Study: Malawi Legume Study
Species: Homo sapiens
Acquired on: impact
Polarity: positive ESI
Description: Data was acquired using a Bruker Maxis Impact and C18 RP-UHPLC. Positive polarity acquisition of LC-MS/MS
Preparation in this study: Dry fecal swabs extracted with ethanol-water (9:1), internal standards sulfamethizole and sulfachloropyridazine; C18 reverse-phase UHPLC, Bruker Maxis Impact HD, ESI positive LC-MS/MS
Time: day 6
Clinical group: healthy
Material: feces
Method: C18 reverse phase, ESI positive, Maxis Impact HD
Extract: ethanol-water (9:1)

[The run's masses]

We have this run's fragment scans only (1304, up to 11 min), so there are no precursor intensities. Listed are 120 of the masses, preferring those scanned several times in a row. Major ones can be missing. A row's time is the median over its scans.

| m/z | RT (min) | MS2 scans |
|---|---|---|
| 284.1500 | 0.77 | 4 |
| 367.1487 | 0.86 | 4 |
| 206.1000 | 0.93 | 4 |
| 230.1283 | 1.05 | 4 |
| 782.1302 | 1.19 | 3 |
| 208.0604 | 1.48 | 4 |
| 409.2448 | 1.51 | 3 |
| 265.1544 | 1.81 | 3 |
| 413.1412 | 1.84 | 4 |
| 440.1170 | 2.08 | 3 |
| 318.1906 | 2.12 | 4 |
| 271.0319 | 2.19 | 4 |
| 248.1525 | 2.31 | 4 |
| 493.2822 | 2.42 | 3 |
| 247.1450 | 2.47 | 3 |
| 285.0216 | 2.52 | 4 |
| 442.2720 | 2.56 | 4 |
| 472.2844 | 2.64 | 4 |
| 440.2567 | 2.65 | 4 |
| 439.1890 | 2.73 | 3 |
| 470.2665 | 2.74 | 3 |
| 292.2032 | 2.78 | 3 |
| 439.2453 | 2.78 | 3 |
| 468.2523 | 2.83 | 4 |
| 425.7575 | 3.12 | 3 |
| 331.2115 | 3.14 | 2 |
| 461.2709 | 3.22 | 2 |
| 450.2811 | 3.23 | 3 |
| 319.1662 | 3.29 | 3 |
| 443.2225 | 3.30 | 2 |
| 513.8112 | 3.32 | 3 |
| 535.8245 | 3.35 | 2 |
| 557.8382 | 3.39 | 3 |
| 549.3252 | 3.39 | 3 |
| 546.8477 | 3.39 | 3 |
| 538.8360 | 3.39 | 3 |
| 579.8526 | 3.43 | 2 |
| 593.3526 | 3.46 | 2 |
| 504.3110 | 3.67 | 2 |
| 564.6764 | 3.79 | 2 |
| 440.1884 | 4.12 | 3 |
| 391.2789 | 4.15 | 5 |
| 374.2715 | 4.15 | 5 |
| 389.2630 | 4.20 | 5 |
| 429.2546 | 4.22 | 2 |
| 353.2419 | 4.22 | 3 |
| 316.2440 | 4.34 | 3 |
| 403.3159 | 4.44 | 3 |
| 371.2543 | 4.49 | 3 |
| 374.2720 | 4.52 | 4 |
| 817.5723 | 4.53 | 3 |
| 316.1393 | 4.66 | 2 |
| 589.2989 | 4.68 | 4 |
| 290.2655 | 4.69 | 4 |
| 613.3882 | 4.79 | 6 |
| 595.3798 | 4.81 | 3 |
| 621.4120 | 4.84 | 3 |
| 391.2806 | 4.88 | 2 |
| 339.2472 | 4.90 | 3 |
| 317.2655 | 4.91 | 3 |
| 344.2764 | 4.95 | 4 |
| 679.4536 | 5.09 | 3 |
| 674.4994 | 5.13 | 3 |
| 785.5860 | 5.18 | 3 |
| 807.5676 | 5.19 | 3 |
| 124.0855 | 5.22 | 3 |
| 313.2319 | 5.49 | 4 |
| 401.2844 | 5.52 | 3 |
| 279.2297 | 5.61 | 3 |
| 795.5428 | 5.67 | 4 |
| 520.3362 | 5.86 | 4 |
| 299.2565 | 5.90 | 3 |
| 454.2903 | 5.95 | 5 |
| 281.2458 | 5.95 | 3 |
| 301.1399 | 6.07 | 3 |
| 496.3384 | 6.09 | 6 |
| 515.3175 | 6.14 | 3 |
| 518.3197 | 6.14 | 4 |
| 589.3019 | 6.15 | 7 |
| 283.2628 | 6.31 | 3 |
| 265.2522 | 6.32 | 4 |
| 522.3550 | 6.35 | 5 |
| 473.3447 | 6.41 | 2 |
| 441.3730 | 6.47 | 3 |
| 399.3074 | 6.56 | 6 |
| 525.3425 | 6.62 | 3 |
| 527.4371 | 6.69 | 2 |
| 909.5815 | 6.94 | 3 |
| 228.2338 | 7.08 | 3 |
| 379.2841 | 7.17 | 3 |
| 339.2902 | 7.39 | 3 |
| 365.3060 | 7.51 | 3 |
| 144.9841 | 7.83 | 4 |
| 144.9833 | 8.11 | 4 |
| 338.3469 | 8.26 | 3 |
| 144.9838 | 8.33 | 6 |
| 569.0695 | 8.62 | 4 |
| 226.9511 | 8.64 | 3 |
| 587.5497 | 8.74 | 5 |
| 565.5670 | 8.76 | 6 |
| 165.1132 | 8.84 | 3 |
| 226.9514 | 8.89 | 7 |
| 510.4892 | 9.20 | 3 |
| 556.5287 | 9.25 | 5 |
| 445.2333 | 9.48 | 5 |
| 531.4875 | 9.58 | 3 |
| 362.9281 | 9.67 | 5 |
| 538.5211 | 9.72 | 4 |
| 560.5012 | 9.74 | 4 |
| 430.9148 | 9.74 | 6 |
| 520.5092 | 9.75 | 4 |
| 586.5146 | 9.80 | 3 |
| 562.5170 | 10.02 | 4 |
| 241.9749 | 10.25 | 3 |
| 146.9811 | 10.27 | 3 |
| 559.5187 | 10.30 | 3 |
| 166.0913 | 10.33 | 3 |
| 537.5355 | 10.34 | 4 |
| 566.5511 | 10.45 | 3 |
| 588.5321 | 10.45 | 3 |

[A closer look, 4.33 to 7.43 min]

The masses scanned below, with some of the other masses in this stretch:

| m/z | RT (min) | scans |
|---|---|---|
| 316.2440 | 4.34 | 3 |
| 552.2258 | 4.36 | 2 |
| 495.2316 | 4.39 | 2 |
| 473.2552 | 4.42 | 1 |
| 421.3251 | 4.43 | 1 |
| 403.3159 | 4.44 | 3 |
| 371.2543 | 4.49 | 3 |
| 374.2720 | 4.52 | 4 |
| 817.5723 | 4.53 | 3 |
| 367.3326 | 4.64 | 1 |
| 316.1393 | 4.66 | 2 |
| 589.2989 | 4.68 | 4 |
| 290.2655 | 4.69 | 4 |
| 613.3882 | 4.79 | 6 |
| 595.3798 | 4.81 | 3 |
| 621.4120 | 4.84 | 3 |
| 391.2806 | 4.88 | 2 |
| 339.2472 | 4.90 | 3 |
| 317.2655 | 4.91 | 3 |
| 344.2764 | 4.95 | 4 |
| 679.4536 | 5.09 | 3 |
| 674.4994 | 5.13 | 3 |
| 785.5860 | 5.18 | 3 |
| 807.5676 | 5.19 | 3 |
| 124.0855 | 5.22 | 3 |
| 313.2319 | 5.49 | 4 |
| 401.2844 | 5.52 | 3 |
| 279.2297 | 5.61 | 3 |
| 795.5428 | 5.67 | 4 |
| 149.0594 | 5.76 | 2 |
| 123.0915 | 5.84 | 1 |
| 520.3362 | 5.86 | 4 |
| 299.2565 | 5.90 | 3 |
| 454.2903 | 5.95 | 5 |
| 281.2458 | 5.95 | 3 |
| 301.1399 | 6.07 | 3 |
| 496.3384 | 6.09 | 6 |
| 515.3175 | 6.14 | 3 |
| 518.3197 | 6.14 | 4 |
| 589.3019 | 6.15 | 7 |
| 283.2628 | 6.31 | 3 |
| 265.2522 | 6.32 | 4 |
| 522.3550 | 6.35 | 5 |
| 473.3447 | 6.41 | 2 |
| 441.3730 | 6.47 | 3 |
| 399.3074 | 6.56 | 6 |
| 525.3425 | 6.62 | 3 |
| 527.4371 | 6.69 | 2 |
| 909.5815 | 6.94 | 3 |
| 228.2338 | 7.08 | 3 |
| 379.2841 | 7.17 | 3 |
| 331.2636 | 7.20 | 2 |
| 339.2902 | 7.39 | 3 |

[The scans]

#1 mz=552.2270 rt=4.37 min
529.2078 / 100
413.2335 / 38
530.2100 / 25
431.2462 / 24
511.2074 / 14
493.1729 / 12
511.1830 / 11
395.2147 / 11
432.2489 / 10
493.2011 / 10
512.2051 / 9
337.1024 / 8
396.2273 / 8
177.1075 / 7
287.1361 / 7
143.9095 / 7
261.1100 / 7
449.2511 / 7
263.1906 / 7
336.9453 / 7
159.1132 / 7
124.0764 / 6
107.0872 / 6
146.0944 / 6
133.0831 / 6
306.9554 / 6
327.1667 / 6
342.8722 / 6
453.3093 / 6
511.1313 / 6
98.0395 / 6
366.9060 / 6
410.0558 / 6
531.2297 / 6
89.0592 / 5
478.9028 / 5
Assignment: By mass alone: 124.0764 C7H10NO+, 89.0592 C4H9O2+.

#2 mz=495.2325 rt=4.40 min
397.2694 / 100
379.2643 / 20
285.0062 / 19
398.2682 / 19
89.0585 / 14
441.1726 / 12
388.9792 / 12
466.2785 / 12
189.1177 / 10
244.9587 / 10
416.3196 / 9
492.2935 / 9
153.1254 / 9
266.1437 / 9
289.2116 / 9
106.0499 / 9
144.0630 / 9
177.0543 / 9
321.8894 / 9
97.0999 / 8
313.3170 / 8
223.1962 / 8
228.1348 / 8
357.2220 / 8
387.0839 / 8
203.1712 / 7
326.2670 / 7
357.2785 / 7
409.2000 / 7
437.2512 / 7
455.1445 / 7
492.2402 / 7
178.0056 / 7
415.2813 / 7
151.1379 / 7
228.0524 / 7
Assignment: By mass alone: 106.0499 C3H8NO3+, 89.0585 C4H9O2+.

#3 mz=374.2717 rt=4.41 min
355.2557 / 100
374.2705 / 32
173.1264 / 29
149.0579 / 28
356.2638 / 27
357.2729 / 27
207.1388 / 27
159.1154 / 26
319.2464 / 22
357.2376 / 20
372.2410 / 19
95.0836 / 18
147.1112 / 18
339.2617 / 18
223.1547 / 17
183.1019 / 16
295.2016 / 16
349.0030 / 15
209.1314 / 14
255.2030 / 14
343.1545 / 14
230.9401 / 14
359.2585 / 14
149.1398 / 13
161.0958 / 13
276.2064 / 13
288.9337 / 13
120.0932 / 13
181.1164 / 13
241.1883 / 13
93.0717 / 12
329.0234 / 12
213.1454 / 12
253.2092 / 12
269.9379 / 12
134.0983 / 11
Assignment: Tentative composition C23H36NO3+. A better scan would help confirm this. Some main peaks are unassigned, so the spectrum may be mixed.

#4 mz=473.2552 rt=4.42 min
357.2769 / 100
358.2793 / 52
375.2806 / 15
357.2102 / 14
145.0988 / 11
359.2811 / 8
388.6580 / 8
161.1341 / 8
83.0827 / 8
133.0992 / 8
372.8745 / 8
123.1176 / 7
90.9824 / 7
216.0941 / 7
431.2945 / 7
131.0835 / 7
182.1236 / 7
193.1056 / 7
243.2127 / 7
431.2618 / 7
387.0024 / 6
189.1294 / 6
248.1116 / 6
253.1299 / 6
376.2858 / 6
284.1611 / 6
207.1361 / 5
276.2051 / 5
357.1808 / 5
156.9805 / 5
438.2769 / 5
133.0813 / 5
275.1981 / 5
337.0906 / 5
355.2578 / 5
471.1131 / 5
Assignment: Ion formula C24H41O7S+; adduct and structure open. A better scan would help confirm this. Some main peaks are unassigned, so the spectrum may be mixed.

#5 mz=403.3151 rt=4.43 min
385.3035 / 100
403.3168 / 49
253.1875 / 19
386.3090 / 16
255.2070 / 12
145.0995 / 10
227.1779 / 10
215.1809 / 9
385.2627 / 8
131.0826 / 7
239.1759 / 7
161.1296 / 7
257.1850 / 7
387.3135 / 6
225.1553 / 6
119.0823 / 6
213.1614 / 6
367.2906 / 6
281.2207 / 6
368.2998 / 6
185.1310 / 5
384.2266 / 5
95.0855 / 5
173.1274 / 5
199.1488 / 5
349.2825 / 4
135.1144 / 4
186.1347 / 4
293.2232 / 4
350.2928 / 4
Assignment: Tentative composition C21H43N2O5+. A better scan would help confirm this. Confidence 0.72.
Annotated peaks:
  95.0855 = C7H11+
  119.0823 = C4H11N2O2+
  131.0826 = C5H11N2O2+
  161.1296 = C7H17N2O2+
  173.1274 = C8H17N2O2+
  199.1488 = C15H19+
  213.1614 = C11H21N2O2+ (loss of C10H22O3)
  215.1809 = C16H23+
  255.2070 = C14H27N2O2+ (loss of C7H16O3)
  257.1850 = C13H25N2O3+ (loss of C8H18O2)
  385.3035 = C21H41N2O4+ (loss of H2O)
  403.3168 = precursor

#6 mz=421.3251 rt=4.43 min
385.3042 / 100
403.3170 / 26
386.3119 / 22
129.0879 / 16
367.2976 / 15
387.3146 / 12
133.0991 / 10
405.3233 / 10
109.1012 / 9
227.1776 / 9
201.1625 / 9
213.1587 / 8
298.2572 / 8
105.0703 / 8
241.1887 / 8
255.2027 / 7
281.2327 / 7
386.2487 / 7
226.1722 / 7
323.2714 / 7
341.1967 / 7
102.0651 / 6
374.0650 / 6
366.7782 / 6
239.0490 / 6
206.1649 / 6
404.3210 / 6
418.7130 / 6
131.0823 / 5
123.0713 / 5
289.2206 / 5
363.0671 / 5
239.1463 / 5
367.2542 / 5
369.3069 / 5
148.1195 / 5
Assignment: Mass differences fit 2 H2O to 385.3042. By mass alone: 109.1012 C8H13+, 105.0703 C8H9+, 102.0651 C3H8N3O+. Candidate ion formulas, none certain: C21H45N2O6+ 0.15.

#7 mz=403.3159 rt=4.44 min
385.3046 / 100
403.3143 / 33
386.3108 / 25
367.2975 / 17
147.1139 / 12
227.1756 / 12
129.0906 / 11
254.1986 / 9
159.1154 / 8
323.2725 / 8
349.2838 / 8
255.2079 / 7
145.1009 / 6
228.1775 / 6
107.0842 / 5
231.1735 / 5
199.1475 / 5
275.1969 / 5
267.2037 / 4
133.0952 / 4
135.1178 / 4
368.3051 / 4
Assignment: Tentative composition C21H43N2O5+. A better scan would help confirm this. Confidence 0.71.
Annotated peaks:
  129.0906 = C7H13O2+
  135.1178 = C10H15+
  145.1009 = C11H13+
  147.1139 = C6H15N2O2+
  199.1475 = C15H19+
  227.1756 = C12H23N2O2+ (loss of C9H20O3)
  255.2079 = C14H27N2O2+ (loss of C7H16O3)
  275.1969 = C13H27N2O4+ (loss of C8H16O)
  349.2838 = C21H37N2O2+ (loss of 3 H2O)
  367.2975 = C21H39N2O3+ (loss of 2 H2O)
  385.3046 = C21H41N2O4+ (loss of H2O)
  403.3143 = precursor

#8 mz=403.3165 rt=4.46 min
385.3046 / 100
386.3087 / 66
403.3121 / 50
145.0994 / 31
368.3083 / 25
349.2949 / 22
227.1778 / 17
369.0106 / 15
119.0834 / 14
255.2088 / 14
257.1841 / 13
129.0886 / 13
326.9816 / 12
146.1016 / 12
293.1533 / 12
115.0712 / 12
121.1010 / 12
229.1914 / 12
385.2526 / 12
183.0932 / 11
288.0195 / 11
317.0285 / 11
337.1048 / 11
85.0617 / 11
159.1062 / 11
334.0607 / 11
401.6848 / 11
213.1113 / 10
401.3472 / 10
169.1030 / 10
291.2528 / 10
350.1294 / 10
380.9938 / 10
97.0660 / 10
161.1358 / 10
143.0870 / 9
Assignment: Mass differences fit H2O to 385.3046. By mass alone: 121.1010 C9H13+, 97.0660 C6H9O+.

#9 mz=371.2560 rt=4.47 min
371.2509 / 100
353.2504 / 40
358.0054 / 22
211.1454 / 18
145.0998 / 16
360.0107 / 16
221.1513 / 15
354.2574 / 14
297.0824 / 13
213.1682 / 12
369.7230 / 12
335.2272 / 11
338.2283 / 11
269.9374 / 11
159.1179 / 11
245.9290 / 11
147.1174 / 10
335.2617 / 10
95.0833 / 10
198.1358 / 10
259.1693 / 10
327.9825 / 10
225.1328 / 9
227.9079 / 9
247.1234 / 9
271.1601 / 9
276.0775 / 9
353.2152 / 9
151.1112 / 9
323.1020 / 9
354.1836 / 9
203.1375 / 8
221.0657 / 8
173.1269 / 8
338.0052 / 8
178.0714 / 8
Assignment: By mass alone: 159.1179 C12H15+, 147.1174 C11H15+.

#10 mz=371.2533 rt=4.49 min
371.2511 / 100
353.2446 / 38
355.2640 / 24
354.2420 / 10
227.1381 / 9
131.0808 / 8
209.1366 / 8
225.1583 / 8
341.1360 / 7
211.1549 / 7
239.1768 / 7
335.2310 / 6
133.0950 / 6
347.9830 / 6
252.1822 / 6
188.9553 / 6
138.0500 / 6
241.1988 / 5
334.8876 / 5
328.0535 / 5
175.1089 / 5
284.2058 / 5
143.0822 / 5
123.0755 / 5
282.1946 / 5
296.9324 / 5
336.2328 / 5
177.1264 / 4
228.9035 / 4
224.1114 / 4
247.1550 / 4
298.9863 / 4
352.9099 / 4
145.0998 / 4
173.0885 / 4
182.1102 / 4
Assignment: Tentative composition C19H35N2O5+. A better scan would help confirm this.

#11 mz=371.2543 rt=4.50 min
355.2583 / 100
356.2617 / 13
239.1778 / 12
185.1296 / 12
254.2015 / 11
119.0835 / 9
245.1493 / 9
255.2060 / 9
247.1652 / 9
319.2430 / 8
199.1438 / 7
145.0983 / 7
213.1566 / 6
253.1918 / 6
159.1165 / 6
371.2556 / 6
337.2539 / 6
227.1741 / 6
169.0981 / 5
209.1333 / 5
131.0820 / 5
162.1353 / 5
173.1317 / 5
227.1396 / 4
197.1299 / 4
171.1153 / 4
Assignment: Tentative composition C19H35N2O5+. A better scan would help confirm this.

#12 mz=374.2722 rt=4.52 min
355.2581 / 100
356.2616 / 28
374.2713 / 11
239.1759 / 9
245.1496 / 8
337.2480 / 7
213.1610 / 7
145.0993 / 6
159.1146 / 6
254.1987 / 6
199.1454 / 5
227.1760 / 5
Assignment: Tentative composition C23H36NO3+. A better scan would help confirm this. Some main peaks are unassigned, so the spectrum may be mixed.

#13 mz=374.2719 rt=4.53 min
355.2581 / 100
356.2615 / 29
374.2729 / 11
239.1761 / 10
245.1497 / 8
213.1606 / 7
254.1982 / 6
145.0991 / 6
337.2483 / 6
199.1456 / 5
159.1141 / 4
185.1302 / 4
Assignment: Tentative composition C23H36NO3+. A better scan would help confirm this. Some main peaks are unassigned, so the spectrum may be mixed.

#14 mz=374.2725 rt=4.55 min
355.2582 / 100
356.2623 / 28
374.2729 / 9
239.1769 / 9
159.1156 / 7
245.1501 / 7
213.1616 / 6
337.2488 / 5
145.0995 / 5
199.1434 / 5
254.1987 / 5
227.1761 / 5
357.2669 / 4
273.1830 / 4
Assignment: Tentative composition C23H36NO3+. A better scan would help confirm this. Some main peaks are unassigned, so the spectrum may be mixed.

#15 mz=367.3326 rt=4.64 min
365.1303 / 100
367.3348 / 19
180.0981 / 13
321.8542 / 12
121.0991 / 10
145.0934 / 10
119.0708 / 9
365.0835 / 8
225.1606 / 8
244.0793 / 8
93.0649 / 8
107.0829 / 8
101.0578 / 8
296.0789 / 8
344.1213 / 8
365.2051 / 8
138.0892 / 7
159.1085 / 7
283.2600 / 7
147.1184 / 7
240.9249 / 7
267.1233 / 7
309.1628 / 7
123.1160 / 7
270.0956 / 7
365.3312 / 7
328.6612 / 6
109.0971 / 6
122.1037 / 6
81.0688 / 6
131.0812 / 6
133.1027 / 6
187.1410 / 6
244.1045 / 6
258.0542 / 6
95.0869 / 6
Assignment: By mass alone: 131.0812 C5H11N2O2+, 119.0708 C5H11O3+.

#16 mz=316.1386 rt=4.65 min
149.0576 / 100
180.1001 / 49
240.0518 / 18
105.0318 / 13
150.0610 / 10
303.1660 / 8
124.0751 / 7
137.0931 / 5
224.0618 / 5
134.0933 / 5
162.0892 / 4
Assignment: Tentative composition C17H19N2O4+. The selected precursor is its M+1 isotope peak.

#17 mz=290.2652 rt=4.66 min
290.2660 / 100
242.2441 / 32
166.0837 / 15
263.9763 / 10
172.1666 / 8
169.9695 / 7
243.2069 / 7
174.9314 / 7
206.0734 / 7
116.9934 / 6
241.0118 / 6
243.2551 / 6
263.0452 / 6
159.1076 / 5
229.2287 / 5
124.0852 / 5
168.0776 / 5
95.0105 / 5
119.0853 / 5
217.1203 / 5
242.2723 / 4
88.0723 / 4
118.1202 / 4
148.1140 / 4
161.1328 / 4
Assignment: Unknown.

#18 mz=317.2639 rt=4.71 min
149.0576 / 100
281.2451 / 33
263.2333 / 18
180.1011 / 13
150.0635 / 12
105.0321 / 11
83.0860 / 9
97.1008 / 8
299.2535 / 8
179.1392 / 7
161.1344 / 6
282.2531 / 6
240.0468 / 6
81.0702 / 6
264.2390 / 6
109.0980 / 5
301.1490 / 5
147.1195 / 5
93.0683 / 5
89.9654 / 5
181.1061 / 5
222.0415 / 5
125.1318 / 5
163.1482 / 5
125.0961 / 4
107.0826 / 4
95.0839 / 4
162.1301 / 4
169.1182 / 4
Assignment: Mass differences fit 3 H2O to 263.2333. By mass alone: 97.1008 C7H13+, 83.0860 C6H11+, 81.0702 C6H9+.

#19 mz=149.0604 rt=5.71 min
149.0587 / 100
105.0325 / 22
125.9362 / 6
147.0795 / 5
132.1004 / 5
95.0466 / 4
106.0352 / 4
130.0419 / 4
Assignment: C9H9O2+; most likely C9H8O2 as [M+H]+. No structure assigned. Confidence 0.82.
Annotated peaks:
  105.0325 = C7H5O+ (loss of C2H4O)
  149.0587 = precursor
Structure candidates for C9H8O2 [M+H]+, most likely first:
  Vinyl benzoate, C=COC(=O)c1ccccc1 (42%)
  none of these (58%)

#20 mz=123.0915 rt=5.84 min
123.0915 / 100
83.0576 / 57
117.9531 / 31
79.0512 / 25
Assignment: C7H11N2+; most likely C7H10N2 as [M+H]+. No structure assigned.

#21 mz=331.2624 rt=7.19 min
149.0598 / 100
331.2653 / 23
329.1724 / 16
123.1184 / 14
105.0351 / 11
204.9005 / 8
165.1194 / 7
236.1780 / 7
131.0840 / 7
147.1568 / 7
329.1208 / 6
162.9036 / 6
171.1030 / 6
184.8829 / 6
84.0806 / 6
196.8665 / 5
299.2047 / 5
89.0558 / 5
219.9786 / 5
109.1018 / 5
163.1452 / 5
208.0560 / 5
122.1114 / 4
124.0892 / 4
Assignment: Tentative composition C22H35O2+. Confidence 0.55.
Annotated peaks:
  109.1018 = C8H13+
  149.0598 = C9H9O2+ (loss of C13H26)
  331.2653 = precursor

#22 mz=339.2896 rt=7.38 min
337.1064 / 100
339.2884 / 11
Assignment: Tentative composition C21H39O3+. A better scan would help confirm this. Some main peaks are unassigned, so the spectrum may be mixed.

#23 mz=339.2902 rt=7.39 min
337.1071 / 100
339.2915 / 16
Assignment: Tentative composition C21H39O3+. A better scan would help confirm this. Some main peaks are unassigned, so the spectrum may be mixed.

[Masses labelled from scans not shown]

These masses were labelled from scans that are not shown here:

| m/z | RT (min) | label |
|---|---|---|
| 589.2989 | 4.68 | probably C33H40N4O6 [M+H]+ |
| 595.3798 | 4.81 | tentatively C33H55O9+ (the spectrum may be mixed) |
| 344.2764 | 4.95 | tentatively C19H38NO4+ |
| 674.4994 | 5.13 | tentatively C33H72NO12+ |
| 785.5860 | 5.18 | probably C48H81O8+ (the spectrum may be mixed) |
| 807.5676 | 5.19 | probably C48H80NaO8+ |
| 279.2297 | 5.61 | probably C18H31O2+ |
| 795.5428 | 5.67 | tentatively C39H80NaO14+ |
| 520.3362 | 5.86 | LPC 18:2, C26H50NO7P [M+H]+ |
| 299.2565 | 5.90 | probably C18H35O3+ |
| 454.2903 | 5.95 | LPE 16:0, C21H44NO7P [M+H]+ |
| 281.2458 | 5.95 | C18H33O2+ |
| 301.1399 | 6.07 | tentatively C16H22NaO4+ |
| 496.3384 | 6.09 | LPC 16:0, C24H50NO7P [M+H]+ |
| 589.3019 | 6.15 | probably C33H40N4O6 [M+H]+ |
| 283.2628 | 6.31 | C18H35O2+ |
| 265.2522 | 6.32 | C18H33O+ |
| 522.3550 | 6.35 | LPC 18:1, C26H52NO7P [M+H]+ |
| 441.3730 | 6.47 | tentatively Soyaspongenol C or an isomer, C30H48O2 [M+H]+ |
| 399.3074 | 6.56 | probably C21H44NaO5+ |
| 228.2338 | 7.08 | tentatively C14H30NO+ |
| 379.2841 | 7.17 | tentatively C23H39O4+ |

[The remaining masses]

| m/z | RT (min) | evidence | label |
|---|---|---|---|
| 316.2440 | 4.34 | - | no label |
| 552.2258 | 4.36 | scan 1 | no label |
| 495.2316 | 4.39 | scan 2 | no label |
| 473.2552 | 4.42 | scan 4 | probably C24H41O7S+ (the spectrum may be mixed) |
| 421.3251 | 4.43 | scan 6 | no label |
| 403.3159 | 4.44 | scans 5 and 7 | tentatively C21H43N2O5+ |
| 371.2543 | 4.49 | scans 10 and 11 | tentatively C19H35N2O5+ |
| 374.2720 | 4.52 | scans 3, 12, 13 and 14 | tentatively C23H36NO3+ (the spectrum may be mixed) |
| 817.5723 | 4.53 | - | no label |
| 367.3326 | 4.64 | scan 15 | no label |
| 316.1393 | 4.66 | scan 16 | perhaps an isotope peak of C17H19N2O4+ |
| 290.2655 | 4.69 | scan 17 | no label |
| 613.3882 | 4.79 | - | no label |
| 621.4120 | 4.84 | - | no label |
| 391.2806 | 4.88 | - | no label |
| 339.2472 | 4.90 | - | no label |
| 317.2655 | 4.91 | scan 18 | no label |
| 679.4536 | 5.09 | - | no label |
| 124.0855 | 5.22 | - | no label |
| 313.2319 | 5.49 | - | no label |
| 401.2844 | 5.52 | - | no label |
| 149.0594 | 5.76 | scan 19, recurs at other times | probably C9H8O2 [M+H]+ (perhaps background, or a peak's tail) |
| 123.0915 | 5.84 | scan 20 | probably C7H10N2 [M+H]+ |
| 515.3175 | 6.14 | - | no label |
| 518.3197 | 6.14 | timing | probably [M+Na]+ of the molecule that gives 496.3384 (LPC 16:0) |
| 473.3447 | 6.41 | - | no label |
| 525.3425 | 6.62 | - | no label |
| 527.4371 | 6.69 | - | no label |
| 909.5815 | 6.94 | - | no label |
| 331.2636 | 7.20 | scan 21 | tentatively C22H35O2+ |
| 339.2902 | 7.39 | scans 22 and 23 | tentatively C21H39O3+ (the spectrum may be mixed) |

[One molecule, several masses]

- At 6.09 min, 2 masses probably come from one molecule, LPC 16:0 (C24H50NO7P): 496.3384 [M+H]+ and 518.3197 [M+Na]+.